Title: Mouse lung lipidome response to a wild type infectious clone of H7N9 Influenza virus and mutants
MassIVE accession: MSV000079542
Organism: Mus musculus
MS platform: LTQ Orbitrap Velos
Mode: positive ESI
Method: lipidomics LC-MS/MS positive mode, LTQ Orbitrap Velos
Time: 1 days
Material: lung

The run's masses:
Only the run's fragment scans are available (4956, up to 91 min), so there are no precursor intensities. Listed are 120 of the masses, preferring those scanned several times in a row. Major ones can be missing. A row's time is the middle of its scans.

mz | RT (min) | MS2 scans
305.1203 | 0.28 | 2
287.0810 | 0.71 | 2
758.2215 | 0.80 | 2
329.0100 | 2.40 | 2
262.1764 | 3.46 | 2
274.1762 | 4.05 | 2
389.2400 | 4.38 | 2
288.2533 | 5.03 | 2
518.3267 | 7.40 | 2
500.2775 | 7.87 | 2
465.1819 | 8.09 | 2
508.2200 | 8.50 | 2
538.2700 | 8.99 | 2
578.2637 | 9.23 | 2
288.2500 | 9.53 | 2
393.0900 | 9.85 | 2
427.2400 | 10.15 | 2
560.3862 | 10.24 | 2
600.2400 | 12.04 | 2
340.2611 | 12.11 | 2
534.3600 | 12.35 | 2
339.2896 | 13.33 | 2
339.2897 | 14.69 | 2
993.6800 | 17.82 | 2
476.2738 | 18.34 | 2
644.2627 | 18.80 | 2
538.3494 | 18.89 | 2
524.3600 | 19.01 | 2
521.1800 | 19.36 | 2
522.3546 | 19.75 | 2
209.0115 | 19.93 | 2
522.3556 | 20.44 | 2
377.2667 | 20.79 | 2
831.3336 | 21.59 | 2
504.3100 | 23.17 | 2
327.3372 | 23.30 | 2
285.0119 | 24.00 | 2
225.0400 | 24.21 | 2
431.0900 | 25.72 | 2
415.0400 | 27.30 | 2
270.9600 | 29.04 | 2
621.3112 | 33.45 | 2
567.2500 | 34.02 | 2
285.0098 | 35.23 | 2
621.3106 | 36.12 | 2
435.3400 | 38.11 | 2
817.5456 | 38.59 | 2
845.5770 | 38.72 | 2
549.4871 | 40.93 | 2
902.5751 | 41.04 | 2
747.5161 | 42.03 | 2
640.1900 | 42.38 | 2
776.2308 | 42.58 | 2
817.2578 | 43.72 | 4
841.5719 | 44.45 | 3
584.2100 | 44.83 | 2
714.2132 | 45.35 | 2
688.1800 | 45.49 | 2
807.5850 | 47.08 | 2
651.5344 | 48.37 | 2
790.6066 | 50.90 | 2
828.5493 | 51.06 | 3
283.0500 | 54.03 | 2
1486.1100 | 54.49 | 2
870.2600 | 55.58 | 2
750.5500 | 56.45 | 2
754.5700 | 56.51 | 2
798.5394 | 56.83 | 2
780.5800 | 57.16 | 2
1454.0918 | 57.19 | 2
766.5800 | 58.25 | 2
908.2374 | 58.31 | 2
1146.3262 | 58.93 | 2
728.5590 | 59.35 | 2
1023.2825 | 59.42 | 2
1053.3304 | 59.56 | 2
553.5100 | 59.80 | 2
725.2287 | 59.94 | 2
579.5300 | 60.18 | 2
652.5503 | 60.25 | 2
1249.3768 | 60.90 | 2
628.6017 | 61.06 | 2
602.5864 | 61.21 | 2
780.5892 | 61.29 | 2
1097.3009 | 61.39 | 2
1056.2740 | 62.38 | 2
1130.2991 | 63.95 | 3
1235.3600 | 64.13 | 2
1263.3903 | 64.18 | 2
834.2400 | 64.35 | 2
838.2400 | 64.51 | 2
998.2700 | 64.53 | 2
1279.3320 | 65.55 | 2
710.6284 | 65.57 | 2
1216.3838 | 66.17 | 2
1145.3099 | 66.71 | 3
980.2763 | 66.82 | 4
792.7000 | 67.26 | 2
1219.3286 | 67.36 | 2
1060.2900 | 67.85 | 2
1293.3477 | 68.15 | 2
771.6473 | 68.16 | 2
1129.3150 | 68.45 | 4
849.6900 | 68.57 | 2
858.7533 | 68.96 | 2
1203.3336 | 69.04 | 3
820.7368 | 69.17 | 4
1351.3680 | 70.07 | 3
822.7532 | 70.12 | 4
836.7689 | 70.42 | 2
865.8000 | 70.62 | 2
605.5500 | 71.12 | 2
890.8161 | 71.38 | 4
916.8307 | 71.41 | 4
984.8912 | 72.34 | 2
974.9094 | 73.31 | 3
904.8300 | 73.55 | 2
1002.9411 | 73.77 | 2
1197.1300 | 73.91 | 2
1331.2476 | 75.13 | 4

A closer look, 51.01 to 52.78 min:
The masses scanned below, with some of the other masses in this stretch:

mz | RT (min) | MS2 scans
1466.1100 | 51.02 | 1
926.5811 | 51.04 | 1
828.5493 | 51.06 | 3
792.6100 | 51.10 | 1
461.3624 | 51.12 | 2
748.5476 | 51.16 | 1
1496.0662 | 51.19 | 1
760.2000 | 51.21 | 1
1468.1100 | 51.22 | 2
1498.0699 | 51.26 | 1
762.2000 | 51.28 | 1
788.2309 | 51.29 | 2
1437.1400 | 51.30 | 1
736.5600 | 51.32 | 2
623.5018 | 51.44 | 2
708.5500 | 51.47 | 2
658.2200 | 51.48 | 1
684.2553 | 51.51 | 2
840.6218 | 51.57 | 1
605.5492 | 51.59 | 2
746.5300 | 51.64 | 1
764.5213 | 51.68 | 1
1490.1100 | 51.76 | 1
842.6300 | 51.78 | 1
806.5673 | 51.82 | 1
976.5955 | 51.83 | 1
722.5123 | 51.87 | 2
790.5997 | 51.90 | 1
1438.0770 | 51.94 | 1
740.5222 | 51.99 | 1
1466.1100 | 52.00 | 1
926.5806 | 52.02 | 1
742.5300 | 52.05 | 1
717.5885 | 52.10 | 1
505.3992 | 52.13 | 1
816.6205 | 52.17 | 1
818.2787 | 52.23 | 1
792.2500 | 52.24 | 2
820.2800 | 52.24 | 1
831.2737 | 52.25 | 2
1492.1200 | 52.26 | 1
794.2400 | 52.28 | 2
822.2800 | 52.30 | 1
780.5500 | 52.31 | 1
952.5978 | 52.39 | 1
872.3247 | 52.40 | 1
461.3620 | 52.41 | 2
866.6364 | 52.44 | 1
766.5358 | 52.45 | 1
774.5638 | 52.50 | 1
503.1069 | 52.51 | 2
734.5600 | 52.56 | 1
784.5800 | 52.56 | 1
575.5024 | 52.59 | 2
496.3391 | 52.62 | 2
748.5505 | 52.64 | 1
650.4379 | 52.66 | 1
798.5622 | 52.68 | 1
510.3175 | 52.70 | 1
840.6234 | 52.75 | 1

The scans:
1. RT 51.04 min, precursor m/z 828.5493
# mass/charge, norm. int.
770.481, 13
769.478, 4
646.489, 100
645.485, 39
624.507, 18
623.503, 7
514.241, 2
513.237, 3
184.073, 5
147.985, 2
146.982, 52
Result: The ion is C46H80NNaO8P+. Likely class: Glycerophospholipids.
Peaks: 769.478 C43H71NaO8P+ (loss of C3H9N) | 624.507 C35H72NNaO4P+ | 146.982 C2H5NaO4P+

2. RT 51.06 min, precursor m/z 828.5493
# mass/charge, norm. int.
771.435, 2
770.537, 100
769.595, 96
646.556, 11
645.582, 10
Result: The ion is C46H80NNaO8P+. A better scan would help confirm this. Some main peaks are unassigned, so the spectrum may be mixed.

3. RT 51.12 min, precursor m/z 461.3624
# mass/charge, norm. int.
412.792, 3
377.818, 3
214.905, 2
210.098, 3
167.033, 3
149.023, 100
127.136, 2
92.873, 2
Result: Best ion formula, uncertain: C29H49O4+. Likely class: Benzene and substituted derivatives.
Chance of each structure for C29H48O4 [M+H]+: 1-O-decyl 2-O-undecyl benzene-1,2-dicarboxylate, CCCCCCCCCCCOC(=O)c1ccccc1C(=O)OCCCCCCCCCC, p=0.18 | 1-O-decyl 2-O-(9-methyldecyl) benzene-1,2-dicarboxylate, CCCCCCCCCCOC(=O)c1ccccc1C(=O)OCCCCCCCCC(C)C, p=0.08 | 2-O-heptan-2-yl 1-O-tetradecyl benzene-1,2-dicarboxylate, CCCCCCCCCCCCCCOC(=O)c1ccccc1C(=O)OC(C)CCCCC, p=0.06 | 1-O-hexadecyl 2-O-(3-methylbutyl) benzene-1,2-dicarboxylate, CCCCCCCCCCCCCCCCOC(=O)c1ccccc1C(=O)OCCC(C)C, p=0.05 | CCCCCCCCCCCCCCOC(=O)c1ccccc1C(=O)OC(C)CCC(C)C, p=0.04 | other, p=0.59
Peaks: 149.023 C8H5O3+

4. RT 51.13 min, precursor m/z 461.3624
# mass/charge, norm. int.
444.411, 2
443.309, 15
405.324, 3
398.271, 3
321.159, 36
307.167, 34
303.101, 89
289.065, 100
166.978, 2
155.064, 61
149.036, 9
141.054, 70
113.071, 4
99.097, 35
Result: Best ion formula, uncertain: C29H49O4+. A better scan would help confirm this. Some main peaks are unassigned, so the spectrum may be mixed.

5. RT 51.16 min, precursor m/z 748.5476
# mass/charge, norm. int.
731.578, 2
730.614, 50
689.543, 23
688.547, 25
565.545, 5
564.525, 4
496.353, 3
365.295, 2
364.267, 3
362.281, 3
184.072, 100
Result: Best ion formula, uncertain: C40H79NO9P+.

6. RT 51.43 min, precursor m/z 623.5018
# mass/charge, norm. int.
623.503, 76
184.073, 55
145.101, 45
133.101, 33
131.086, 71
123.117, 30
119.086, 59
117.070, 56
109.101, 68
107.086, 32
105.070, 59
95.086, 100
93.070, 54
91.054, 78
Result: Formula only (level 4): ion C41H67O4+; adduct uncertain.
Peaks: 623.503 C41H67O4+ (precursor) | 145.101 C11H13+ | 133.101 C10H13+ | 131.086 C10H11+ | 123.117 C9H15+ | 119.086 C9H11+ | 117.070 C9H9+ | 109.101 C8H13+ | 107.086 C8H11+ | 105.070 C8H9+ | 95.086 C7H11+ | 93.070 C7H9+ | 91.054 C7H7+

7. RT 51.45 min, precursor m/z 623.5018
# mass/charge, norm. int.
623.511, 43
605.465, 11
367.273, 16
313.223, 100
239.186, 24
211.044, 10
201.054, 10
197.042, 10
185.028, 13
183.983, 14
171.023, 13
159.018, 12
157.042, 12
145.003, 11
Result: The ion is C41H67O4+. A better scan would help confirm this. Some main peaks are unassigned, so the spectrum may be mixed.

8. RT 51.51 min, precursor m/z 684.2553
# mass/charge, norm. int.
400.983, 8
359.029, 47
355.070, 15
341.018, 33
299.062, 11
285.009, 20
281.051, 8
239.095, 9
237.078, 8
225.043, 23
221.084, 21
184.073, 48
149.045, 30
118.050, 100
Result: Reads as siloxane background ion.

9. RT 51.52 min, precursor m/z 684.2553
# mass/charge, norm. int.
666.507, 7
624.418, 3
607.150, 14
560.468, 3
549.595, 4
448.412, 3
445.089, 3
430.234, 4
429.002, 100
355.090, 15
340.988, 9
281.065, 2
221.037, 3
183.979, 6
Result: Reads as siloxane background ion. A better scan would help confirm this.

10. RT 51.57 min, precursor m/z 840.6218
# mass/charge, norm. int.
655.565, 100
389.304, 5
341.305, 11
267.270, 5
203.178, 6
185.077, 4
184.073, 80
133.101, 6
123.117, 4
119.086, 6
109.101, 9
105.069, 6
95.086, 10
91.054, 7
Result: Low-mass fragments fit 133.101 C10H13+, 119.086 C9H11+, 109.101 C8H13+, 105.069 C8H9+, 95.086 C7H11+, 91.054 C7H7+. No confident formula. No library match.

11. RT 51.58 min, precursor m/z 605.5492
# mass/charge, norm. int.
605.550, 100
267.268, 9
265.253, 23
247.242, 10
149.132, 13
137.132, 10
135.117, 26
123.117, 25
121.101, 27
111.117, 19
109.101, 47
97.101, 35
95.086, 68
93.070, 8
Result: Ion C39H73O4+, likely [M+H-H2O]+ of C39H74O5; structure open. Likely class: Glycerolipids.
Peaks: 605.550 C39H73O4+ (precursor) | 267.268 C18H35O+ | 265.253 C18H33O+ | 247.242 C18H31+ | 149.132 C11H17+ | 137.132 C10H17+ | 135.117 C10H15+ | 123.117 C9H15+ | 121.101 C9H13+ | 111.117 C8H15+ | 109.101 C8H13+ | 97.101 C7H13+ | 95.086 C7H11+ | 93.070 C7H9+

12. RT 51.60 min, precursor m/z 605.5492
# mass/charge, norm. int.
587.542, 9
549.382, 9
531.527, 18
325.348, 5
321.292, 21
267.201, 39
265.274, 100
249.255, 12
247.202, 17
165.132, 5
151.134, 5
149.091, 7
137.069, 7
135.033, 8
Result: The ion is C39H73O4+. A better scan would help confirm this.

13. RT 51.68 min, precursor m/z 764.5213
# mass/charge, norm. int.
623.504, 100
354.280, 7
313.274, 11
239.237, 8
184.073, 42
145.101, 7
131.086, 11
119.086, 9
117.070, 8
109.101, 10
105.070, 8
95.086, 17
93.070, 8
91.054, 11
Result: The ion is C43H75NO8P+. Likely class: Glycerophospholipids.
Peaks: 623.504 C41H67O4+ | 354.280 C24H36NO+ | 313.274 C19H37O3+ | 239.237 C16H31O+ | 184.073 C5H15NO4P+ | 145.101 C11H13+ | 131.086 C10H11+ | 119.086 C9H11+ | 117.070 C9H9+ | 109.101 C8H13+ | 105.070 C8H9+ | 95.086 C7H11+ | 93.070 C7H9+ | 91.054 C7H7+

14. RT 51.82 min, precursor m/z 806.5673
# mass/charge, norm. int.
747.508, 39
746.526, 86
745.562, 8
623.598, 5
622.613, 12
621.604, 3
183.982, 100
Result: Best ion formula, uncertain: C46H81NO8P+. A better scan would help confirm this. Some main peaks are unassigned, so the spectrum may be mixed.

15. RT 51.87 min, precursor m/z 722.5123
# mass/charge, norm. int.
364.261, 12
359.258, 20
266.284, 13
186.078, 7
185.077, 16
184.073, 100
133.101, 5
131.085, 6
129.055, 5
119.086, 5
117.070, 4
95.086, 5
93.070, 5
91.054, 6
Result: The ion is C41H73NO7P+. Likely class: Glycerophospholipids.
Peaks: 364.261 C18H39NO4P+ | 359.258 C23H35O3+ | 266.284 C18H36N+ | 184.073 C5H15NO4P+ | 133.101 C10H13+ | 131.085 C10H11+ | 129.055 C6H9O3+ | 119.086 C9H11+ | 117.070 C9H9+ | 95.086 C7H11+ | 93.070 C7H9+ | 91.054 C7H7+

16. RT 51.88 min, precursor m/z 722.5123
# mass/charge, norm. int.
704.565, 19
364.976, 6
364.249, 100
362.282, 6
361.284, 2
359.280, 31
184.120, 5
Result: The ion is C41H73NO7P+. Likely class: Glycerophospholipids. A better scan would help confirm this.
Peaks: 364.249 C21H34NO4+ | 362.282 C19H41NO3P+

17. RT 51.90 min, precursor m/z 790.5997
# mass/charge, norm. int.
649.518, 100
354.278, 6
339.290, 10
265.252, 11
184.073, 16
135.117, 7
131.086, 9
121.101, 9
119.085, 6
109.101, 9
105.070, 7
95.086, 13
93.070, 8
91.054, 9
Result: Low-mass fragments fit 135.117 C10H15+, 131.086 C10H11+, 121.101 C9H13+, 119.085 C9H11+, 109.101 C8H13+, 105.070 C8H9+, 95.086 C7H11+, 93.070 C7H9+, 91.054 C7H7+. No confident formula. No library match.

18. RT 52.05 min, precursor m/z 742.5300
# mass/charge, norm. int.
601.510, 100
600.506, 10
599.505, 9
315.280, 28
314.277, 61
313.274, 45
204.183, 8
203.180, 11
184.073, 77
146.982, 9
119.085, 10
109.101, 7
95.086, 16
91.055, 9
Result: Best ion formula, uncertain: C41H75NO8P+. The selected precursor is its M+2 isotope peak.

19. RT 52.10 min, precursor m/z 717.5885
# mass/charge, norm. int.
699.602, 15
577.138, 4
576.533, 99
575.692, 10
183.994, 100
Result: Best ion formula, uncertain: C40H82N2O6P+.

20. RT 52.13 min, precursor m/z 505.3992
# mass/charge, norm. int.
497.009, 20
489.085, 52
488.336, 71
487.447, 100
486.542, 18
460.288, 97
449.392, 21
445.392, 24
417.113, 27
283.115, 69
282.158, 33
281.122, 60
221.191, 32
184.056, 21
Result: Reads as siloxane background ion. A better scan would help confirm this.

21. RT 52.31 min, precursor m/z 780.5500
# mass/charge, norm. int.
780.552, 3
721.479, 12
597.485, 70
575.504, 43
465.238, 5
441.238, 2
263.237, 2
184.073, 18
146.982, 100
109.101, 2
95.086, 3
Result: Ion C42H80NNaO8P+, likely [M+Na]+ of C42H80NO8P; structure open.
Peaks: 780.552 C42H80NNaO8P+ (precursor) | 721.479 C39H71NaO8P+ (loss of C3H9N) | 465.238 C23H39NaO6P+ | 146.982 C2H5NaO4P+

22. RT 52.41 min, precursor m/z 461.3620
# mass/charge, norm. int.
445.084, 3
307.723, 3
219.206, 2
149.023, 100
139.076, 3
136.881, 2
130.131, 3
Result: Best ion formula, uncertain: C29H49O4+.
Chance of each structure for C29H48O4 [M+H]+: 1-O-decyl 2-O-undecyl benzene-1,2-dicarboxylate, CCCCCCCCCCCOC(=O)c1ccccc1C(=O)OCCCCCCCCCC, p=0.19 | 1-O-decyl 2-O-(9-methyldecyl) benzene-1,2-dicarboxylate, CCCCCCCCCCOC(=O)c1ccccc1C(=O)OCCCCCCCCC(C)C, p=0.06 | CCCCCCCCCCCCCCOC(=O)c1ccccc1C(=O)OC(C)CCC(C)C, p=0.04 | 2-O-(8-methylnonyl) 1-O-undecyl benzene-1,2-dicarboxylate, CCCCCCCCCCCOC(=O)c1ccccc1C(=O)OCCCCCCCC(C)C, p=0.04 | other, p=0.67
Peaks: 149.023 C8H5O3+

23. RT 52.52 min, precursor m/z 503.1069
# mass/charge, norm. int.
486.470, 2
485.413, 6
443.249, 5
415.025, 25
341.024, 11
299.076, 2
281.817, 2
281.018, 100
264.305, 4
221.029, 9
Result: Reads as siloxane background ion. A better scan would help confirm this.

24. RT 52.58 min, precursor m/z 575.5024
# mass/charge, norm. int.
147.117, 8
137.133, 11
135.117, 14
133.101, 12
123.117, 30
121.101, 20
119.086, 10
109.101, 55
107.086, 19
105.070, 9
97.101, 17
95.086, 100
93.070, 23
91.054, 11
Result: The ion is C37H67O4+. Likely class: Glycerolipids.
Peaks: 147.117 C11H15+ | 137.133 C10H17+ | 135.117 C10H15+ | 133.101 C10H13+ | 123.117 C9H15+ | 121.101 C9H13+ | 119.086 C9H11+ | 109.101 C8H13+ | 107.086 C8H11+ | 105.070 C8H9+ | 97.101 C7H13+ | 95.086 C7H11+ | 93.070 C7H9+ | 91.054 C7H7+

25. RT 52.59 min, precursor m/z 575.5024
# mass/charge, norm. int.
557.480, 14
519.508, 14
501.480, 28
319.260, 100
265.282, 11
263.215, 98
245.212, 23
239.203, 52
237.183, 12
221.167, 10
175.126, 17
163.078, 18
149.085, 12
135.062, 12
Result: The ion is C37H67O4+. A better scan would help confirm this. Some main peaks are unassigned, so the spectrum may be mixed.

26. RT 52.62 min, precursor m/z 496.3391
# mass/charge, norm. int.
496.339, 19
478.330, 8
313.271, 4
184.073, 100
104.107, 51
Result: Level 3: LPC 16:0 | C24H50NO7P | [M+H]+.
Peaks: 496.339 C24H51NO7P+ (precursor) | 478.330 C24H49NO6P+ (loss of H2O) | 184.073 C5H15NO4P+ | 104.107 C5H14NO+

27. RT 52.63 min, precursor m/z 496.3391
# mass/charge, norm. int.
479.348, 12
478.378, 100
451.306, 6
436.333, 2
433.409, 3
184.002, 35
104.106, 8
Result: Best ion formula, uncertain: C24H51NO7P+. Some main peaks are unassigned, so the spectrum may be mixed.

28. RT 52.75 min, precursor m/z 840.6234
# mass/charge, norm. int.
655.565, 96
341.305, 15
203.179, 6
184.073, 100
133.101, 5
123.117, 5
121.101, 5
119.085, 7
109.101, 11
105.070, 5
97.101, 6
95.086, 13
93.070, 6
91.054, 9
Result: Low-mass fragments fit 123.117 C9H15+, 121.101 C9H13+, 119.085 C9H11+, 109.101 C8H13+, 105.070 C8H9+, 97.101 C7H13+, 95.086 C7H11+, 93.070 C7H9+, 91.054 C7H7+. No confident formula. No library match.

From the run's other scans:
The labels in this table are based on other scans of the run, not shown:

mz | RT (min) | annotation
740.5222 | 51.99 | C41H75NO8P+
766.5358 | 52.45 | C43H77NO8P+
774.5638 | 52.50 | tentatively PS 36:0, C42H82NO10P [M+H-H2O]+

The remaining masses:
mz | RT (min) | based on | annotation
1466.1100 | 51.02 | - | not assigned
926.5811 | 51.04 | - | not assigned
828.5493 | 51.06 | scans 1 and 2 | C46H80NNaO8P+
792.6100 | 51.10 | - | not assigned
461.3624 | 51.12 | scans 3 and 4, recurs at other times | tentatively C29H49O4+ (perhaps background, or a peak's tail)
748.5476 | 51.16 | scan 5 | tentatively C40H79NO9P+
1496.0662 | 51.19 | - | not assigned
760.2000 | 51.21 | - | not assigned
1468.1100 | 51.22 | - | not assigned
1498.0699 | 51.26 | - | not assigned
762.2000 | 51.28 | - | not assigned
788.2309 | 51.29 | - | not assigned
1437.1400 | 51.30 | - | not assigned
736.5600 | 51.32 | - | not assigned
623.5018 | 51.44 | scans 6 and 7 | C41H67O4+
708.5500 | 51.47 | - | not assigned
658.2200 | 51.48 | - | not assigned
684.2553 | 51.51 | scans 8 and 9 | probably a siloxane background ion
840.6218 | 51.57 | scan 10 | not assigned
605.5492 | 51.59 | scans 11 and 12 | probably C39H74O5 [M+H-H2O]+
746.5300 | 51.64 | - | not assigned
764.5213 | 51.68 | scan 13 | C43H75NO8P+
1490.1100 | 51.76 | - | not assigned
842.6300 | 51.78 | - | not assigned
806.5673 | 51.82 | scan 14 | tentatively C46H81NO8P+ (the spectrum may be mixed)
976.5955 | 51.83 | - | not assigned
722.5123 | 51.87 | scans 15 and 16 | C41H73NO7P+
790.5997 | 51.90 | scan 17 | not assigned
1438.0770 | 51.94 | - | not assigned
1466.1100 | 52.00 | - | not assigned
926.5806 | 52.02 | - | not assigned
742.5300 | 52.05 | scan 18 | perhaps an isotope peak of C41H75NO8P+
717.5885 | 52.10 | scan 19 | tentatively C40H82N2O6P+
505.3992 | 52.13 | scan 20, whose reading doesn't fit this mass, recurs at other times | not assigned (perhaps background, or a peak's tail)
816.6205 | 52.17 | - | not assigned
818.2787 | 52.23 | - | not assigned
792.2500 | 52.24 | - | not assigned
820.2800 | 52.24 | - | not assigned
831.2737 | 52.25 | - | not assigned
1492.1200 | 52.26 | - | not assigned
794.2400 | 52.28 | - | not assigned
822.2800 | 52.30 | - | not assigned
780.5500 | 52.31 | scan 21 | probably C42H80NO8P [M+Na]+
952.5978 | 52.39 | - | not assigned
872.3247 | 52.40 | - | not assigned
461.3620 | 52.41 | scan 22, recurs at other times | tentatively C29H49O4+ (perhaps background, or a peak's tail)
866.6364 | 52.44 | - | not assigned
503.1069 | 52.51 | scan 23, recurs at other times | probably a siloxane background ion (perhaps background, or a peak's tail)
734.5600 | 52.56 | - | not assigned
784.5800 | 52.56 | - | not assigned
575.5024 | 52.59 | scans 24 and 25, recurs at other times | C37H67O4+ (perhaps background, or a peak's tail)
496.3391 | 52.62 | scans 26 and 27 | LPC 16:0, C24H50NO7P [M+H]+
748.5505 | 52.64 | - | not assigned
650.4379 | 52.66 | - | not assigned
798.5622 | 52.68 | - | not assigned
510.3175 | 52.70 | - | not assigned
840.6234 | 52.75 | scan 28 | not assigned